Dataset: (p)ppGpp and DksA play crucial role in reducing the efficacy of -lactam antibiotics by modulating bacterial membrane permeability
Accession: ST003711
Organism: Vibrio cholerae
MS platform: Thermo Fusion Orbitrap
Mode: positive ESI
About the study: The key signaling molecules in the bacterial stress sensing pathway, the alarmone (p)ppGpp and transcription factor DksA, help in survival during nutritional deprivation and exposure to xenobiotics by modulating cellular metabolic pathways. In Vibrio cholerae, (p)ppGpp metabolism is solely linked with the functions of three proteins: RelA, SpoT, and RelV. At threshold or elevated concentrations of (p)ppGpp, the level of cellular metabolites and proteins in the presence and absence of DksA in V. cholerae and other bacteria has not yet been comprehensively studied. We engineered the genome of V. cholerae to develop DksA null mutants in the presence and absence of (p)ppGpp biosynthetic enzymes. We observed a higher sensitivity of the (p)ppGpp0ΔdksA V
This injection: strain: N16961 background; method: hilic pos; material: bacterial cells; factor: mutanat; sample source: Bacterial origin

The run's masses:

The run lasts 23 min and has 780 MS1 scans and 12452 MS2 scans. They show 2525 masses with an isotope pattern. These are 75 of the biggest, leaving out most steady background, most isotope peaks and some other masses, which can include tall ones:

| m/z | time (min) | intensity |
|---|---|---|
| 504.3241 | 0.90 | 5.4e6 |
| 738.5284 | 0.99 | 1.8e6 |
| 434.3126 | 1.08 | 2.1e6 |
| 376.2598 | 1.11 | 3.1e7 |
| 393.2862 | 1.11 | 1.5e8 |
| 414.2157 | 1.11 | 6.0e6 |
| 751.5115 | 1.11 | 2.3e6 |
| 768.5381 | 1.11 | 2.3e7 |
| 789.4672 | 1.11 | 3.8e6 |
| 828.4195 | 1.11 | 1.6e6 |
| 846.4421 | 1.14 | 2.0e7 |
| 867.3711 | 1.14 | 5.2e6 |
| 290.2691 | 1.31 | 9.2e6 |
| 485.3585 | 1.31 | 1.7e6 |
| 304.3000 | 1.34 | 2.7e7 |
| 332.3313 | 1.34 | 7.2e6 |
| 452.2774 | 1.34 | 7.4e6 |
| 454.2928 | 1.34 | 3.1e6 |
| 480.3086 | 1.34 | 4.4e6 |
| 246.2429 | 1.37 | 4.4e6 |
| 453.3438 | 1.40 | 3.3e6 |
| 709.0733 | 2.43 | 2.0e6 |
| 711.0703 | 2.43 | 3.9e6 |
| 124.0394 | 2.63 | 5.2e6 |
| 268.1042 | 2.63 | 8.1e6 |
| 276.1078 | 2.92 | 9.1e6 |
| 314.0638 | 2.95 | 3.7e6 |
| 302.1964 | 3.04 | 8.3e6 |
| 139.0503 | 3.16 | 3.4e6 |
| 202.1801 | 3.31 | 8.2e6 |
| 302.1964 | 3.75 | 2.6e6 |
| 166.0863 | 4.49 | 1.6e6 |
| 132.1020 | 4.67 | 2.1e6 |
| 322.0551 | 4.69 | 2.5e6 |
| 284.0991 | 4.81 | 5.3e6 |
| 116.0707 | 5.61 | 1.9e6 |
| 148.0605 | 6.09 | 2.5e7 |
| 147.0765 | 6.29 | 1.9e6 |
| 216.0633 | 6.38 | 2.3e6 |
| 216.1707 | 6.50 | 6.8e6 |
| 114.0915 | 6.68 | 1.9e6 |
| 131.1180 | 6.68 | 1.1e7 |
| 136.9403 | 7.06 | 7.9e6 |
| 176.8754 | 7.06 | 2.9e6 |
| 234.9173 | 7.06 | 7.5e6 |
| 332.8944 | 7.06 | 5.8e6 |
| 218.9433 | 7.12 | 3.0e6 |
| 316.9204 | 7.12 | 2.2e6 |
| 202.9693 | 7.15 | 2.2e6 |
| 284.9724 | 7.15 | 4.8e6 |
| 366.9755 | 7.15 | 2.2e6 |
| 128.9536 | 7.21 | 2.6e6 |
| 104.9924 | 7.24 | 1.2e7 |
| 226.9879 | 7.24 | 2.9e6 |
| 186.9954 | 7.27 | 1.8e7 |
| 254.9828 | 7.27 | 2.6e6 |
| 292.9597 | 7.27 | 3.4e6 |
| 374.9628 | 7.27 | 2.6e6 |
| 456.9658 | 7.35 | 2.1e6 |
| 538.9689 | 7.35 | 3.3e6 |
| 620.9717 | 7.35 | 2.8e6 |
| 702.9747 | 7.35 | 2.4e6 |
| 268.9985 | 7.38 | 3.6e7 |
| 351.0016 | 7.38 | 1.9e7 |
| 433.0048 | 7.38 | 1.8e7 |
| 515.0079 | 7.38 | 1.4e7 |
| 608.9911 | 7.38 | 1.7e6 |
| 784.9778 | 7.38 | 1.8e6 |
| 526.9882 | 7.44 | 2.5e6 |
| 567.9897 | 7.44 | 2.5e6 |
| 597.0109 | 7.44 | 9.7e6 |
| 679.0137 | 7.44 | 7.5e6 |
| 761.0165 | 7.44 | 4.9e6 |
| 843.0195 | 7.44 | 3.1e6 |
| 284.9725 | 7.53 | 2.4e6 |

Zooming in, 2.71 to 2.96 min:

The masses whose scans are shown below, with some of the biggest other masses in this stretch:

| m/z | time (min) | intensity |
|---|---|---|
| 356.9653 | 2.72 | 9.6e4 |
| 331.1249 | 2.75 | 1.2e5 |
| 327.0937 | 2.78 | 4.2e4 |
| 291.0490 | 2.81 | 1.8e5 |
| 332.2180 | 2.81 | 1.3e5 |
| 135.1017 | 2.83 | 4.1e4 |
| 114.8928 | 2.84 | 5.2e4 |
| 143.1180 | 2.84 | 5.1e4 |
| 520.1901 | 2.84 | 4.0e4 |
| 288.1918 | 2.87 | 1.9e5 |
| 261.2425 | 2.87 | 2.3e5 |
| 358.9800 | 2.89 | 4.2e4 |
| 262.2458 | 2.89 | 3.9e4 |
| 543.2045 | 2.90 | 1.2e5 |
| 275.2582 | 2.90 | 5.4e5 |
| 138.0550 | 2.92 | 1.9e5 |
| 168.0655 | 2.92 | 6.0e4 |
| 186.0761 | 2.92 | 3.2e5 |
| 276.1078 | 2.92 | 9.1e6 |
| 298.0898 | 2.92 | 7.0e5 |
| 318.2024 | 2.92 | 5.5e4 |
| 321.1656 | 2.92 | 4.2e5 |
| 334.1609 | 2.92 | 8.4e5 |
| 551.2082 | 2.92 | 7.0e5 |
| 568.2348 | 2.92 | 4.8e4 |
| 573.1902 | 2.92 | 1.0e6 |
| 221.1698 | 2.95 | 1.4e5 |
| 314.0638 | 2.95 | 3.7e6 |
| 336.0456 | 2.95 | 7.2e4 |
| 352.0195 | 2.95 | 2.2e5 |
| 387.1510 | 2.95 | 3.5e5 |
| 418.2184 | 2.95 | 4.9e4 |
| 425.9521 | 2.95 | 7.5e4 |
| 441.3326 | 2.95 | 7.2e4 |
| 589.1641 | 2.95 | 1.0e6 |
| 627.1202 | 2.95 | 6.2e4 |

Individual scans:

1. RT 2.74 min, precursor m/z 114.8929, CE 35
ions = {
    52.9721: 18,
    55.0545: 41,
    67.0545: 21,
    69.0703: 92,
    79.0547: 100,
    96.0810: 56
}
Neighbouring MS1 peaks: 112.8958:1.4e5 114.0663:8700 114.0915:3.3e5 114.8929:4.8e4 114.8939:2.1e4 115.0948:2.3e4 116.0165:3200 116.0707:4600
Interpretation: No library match. No confident formula. The spectrum may be mixed.

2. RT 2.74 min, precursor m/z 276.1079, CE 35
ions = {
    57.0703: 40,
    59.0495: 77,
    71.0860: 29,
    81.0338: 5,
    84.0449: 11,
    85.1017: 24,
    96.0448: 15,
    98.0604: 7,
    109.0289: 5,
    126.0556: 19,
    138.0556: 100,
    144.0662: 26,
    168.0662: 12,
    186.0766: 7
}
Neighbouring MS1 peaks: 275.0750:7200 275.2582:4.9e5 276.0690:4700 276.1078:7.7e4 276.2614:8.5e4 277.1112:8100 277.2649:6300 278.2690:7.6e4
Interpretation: [M+H-H2O]+ of C11H19NO8, probably N-Acetylmuramic Acid, CC(=O)NC1C(O)OC(CO)C(O)C1OC(C)C(=O)O. (p = 0.80) Class: Organooxygen compounds. The spectrum may be mixed.
Candidates, with the chance of each: N-Acetylmuramic Acid, CC(=O)NC1C(O)OC(CO)C(O)C1OC(C)C(=O)O as [M+H-H2O]+ (0.87); CC(=O)NC1C2COC(O2)C(O)C1OC(C)C(=O)O as [M+H]+ (0.03); something else (0.10)
Peak formulas, by exact mass: 186.0766 C8H12NO4+ (C3H6O3 lost); 168.0662 C8H10NO3+ (C3H8O4 lost); 144.0662 C6H10NO3+ (C5H8O4 lost); 138.0556 C7H8NO2+ (C4H10O5 lost); 126.0556 C6H8NO2+ (C5H10O5 lost); 109.0289 C6H5O2+ (C5H13NO5 lost); 98.0604 C5H8NO+ (C6H10O6 lost); 96.0448 C5H6NO+ (C6H12O6 lost); 85.1017 C6H13+ (C5H5NO7 lost); 84.0449 C4H6NO+ (C7H12O6 lost); 81.0338 C5H5O+ (C6H13NO6 lost); 71.0860 C5H11+; 59.0495 C3H7O+; 57.0703 C4H9+

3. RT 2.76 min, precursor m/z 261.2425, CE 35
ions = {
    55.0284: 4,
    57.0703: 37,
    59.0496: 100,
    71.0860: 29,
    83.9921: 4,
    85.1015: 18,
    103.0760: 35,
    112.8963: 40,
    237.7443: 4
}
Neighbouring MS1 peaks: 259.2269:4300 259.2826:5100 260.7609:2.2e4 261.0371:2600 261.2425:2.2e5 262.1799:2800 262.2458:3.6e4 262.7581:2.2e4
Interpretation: C15H33O3+; most likely C15H32O3 as [M+H]+. No structure assigned. (p = 0.97). Class: Organooxygen compounds.
Candidates for C15H32O3 [M+H]+, with the chance of each: 1-[2-(2-methoxyethoxy)ethoxy]decane, CCCCCCCCCCOCCOCCOC (0.45); something else (0.55)
Peak formulas, by exact mass: 103.0760 C5H11O2+ (C10H22O lost); 85.1015 C6H13+ (C9H20O3 lost); 71.0860 C5H11+ (C10H22O3 lost); 59.0496 C3H7O+; 57.0703 C4H9+

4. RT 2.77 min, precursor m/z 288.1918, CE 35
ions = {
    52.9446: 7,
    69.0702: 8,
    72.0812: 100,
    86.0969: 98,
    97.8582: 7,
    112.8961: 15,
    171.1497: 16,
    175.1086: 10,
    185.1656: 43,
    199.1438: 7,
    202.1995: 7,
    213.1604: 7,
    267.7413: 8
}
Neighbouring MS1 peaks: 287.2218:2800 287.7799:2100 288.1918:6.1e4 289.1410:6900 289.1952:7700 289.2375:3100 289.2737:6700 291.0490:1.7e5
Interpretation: Tentatively Ile-Val-Gly, CCC(C)C(N)C(=O)NC(C(=O)NCC(=O)O)C(C)C or a related isomer (C13H25N3O4, [M+H]+). (p = 0.51). Class: Polypeptides.
Candidates for C13H25N3O4 [M+H]+, with the chance of each: Ile-Val-Gly, CCC(C)C(N)C(=O)NC(C(=O)NCC(=O)O)C(C)C (0.43); Val-Ile-Gly, CCC(C)C(NC(=O)C(N)C(C)C)C(=O)NCC(=O)O (0.04); something else (0.53)
Peak formulas, by exact mass: 213.1604 C11H21N2O2+ (C2H5NO2 lost); 185.1656 C10H21N2O+ (C3H5NO3 lost); 175.1086 C7H15N2O3+ (C6H11NO lost); 171.1497 C9H19N2O+ (C4H7NO3 lost); 86.0969 C5H12N+; 72.0812 C4H10N+; 69.0702 C5H9+

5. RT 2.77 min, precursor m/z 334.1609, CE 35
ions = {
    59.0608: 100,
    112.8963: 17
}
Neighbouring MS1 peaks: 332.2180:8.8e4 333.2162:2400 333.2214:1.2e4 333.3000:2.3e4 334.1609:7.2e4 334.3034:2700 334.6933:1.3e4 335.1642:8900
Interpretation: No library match. Formula candidates: C13H24N3O7+, score 0.52. Top candidate: [M+H]+ of C13H23N3O7.

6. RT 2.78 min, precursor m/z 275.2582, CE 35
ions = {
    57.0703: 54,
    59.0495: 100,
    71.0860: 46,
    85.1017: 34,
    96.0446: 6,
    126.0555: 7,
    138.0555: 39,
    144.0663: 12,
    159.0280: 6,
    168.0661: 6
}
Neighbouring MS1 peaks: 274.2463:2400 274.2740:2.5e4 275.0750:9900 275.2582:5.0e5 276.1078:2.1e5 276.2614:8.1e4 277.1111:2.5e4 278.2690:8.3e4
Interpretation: C16H35O3+; most likely C16H34O3 as [M+H]+. No structure assigned. (p = 0.71).
Candidates for C16H34O3 [M+H]+, with the chance of each: 1-(1-decoxypropan-2-yloxy)propan-2-ol, CCCCCCCCCCOCC(C)OCC(C)O (0.34); 2-(2-decoxypropoxy)propan-1-ol, CCCCCCCCCCOC(C)COC(C)CO (0.06); something else (0.60)
Peak formulas, by exact mass: 85.1017 C6H13+ (C10H22O3 lost); 71.0860 C5H11+; 59.0495 C3H7O+; 57.0703 C4H9+

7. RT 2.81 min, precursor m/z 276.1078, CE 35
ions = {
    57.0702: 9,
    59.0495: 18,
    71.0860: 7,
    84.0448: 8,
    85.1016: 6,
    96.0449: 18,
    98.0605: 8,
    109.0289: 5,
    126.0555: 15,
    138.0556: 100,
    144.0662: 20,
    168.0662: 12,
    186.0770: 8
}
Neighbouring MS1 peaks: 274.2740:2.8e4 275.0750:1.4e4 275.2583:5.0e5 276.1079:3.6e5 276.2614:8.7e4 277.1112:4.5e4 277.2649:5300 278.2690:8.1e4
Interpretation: Ion formula C11H18NO7+; adduct and structure open. (p = 1.00).
Peak formulas, by exact mass: 186.0770 C8H12NO4+ (C3H6O3 lost); 168.0662 C8H10NO3+ (C3H8O4 lost); 144.0662 C6H10NO3+ (C5H8O4 lost); 138.0556 C7H8NO2+ (C4H10O5 lost); 126.0555 C6H8NO2+ (C5H10O5 lost); 109.0289 C6H5O2+ (C5H13NO5 lost); 98.0605 C5H8NO+ (C6H10O6 lost); 96.0449 C5H6NO+ (C6H12O6 lost); 85.1016 C6H13+ (C5H5NO7 lost); 84.0448 C4H6NO+ (C7H12O6 lost); 71.0860 C5H11+; 59.0495 C3H7O+; 57.0702 C4H9+

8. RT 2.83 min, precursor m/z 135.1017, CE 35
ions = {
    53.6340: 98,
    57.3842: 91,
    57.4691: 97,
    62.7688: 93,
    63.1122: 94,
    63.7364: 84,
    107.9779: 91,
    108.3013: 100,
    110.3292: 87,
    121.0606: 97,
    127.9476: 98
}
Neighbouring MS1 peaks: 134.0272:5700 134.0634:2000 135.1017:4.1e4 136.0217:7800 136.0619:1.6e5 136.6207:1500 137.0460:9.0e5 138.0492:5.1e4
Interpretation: C6H15O3+; most likely C6H14O3 as [M+H]+. No structure assigned. Much of the strong signal is not assigned to this ion.

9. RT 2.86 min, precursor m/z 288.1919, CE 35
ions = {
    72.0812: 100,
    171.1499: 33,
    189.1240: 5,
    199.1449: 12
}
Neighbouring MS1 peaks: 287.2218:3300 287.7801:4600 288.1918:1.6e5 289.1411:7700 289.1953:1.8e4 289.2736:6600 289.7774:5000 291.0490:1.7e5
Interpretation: C13H26N3O4+; most likely C13H25N3O4 as [M+H]+. No structure assigned. (p = 0.99). Class: Polypeptides.
Candidates for C13H25N3O4 [M+H]+, with the chance of each: Val-Val-Ala, CC(NC(=O)C(NC(=O)C(N)C(C)C)C(C)C)C(=O)O (0.27); Val-Ala-Val, CC(NC(=O)C(N)C(C)C)C(=O)NC(C(=O)O)C(C)C (0.07); something else (0.66)
Peak formulas, by exact mass: 199.1449 C10H19N2O2+ (C3H7NO2 lost); 189.1240 C8H17N2O3+ (C5H9NO lost); 171.1499 C9H19N2O+ (C4H7NO3 lost); 72.0812 C4H10N+

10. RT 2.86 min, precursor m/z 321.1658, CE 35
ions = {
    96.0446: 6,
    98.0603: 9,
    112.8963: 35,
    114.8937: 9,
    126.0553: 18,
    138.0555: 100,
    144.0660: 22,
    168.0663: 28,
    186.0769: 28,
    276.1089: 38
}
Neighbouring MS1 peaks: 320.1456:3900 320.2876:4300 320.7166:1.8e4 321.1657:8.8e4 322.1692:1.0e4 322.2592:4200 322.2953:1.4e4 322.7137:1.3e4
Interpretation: Ion formula C13H25N2O7+; adduct and structure open. (p = 1.00). Class: Organooxygen compounds.
Peak formulas, by exact mass: 276.1089 C11H18NO7+ (C2H7N lost); 186.0769 C8H12NO4+ (C5H13NO3 lost); 168.0663 C8H10NO3+; 144.0660 C6H10NO3+ (C7H15NO4 lost); 138.0555 C7H8NO2+; 126.0553 C6H8NO2+ (C7H17NO5 lost); 98.0603 C5H8NO+; 96.0446 C5H6NO+

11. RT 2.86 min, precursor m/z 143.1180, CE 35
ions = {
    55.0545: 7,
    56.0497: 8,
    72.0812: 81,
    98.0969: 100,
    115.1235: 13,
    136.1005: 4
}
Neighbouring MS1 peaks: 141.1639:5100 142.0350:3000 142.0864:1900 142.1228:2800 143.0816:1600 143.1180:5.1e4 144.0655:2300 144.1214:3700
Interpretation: Ion formula C7H15N2O+; adduct and structure open. (p = 1.00). Class: Carboxylic acids and derivatives.
Peak formulas, by exact mass: 115.1235 C6H15N2+ (CO lost); 98.0969 C6H12N+ (CH3NO lost); 72.0812 C4H10N+ (C3H5NO lost); 56.0497 C3H6N+ (C4H9NO lost); 55.0545 C4H7+ (C3H8N2O lost)

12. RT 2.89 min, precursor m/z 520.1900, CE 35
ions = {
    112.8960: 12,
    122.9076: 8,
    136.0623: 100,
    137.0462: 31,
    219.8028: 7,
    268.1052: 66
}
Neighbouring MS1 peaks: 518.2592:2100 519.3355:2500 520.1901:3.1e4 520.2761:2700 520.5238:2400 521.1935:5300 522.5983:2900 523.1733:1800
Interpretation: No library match. No confident formula.

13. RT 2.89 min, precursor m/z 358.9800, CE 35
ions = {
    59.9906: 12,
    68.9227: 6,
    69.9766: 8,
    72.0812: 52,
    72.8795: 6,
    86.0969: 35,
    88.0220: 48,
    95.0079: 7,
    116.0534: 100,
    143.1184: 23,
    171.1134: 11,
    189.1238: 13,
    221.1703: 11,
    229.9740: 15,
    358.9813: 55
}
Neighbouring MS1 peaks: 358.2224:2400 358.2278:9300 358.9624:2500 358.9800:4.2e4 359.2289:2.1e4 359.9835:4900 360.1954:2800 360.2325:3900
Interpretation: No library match. No confident formula.

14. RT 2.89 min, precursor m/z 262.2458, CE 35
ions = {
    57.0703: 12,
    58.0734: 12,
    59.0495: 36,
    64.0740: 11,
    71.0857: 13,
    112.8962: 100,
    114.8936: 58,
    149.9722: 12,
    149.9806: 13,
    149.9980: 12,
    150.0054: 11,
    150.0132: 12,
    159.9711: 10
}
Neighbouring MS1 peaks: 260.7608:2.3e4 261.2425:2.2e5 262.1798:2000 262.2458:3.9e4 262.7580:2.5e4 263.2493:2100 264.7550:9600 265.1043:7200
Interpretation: Ion formula C15H33O3+; adduct and structure open. What was isolated is the M+1 isotope of that ion.

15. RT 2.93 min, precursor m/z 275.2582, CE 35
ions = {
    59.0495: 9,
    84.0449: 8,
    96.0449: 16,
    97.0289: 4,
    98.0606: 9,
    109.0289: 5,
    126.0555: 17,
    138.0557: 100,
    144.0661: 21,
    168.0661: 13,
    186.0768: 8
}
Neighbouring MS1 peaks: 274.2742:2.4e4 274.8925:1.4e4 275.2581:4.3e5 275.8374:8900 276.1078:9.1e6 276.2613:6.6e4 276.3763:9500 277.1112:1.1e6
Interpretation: C16H35O3+; most likely C16H34O3 as [M+H]+. No structure assigned. Much of the strong signal is not assigned to this ion.

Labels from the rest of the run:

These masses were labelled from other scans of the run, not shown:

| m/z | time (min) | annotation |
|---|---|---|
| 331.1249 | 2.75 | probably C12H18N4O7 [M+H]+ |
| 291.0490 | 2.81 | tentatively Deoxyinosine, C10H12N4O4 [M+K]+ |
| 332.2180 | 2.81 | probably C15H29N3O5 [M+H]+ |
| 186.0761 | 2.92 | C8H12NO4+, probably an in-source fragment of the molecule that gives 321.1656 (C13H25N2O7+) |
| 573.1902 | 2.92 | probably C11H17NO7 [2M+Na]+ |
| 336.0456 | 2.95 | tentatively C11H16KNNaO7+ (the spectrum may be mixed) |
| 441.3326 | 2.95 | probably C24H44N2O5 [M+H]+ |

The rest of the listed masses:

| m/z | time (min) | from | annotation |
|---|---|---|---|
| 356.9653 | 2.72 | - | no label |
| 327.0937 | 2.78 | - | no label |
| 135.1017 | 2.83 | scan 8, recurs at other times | probably C6H14O3 [M+H]+ (the spectrum may be mixed) (perhaps background, or a peak's tail) |
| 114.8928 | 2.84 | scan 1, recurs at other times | no label (perhaps background, or a peak's tail) |
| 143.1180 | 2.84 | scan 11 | C7H15N2O+ |
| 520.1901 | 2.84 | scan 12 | no label |
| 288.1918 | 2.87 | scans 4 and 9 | tentatively Ile-Val-Gly or an isomer, C13H25N3O4 [M+H]+ |
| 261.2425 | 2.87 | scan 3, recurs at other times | probably C15H32O3 [M+H]+ (perhaps background, or a peak's tail) |
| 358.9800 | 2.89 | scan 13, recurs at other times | no label (perhaps background, or a peak's tail) |
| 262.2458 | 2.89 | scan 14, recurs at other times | perhaps an isotope peak of C15H33O3+ (perhaps background, or a peak's tail) |
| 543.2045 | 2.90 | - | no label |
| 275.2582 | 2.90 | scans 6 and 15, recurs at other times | probably C16H34O3 [M+H]+ (perhaps background, or a peak's tail) |
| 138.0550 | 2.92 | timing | probably an in-source fragment of the molecule that gives 321.1656 (C13H25N2O7+) |
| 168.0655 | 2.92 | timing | probably an in-source fragment of the molecule that gives 321.1656 (C13H25N2O7+) |
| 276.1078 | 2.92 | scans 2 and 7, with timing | likely N-Acetylmuramic Acid, C11H19NO8 [M+H-H2O]+ (the spectrum may be mixed), though it may just be [M+H]+ of the molecule that gives 573.1902 (C11H17NO7) |
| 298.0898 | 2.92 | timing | probably [M+Na]+ of the molecule that gives 573.1902 (C11H17NO7) |
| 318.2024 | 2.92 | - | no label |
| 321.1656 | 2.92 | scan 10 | C13H25N2O7+ |
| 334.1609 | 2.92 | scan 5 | no label |
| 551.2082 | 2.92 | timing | probably [2M+H]+ of the molecule that gives 573.1902 (C11H17NO7) |
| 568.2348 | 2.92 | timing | probably [2M+NH4]+ of the molecule that gives 573.1902 (C11H17NO7) |
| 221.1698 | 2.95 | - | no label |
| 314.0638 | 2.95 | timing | probably [M+K]+ of the molecule that gives 573.1902 (C11H17NO7) |
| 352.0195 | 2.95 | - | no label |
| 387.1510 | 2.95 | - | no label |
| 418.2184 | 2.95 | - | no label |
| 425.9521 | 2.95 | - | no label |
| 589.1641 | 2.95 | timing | probably [2M+K]+ of the molecule that gives 573.1902 (C11H17NO7) |
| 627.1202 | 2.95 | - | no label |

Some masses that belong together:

- At 2.92 min, 6 masses probably come from one molecule, C11H17NO7: 573.1902 [2M+Na]+, 298.0898 [M+Na]+, 314.0638 [M+K]+, 551.2082 [2M+H]+, 568.2348 [2M+NH4]+ and 589.1641 [2M+K]+.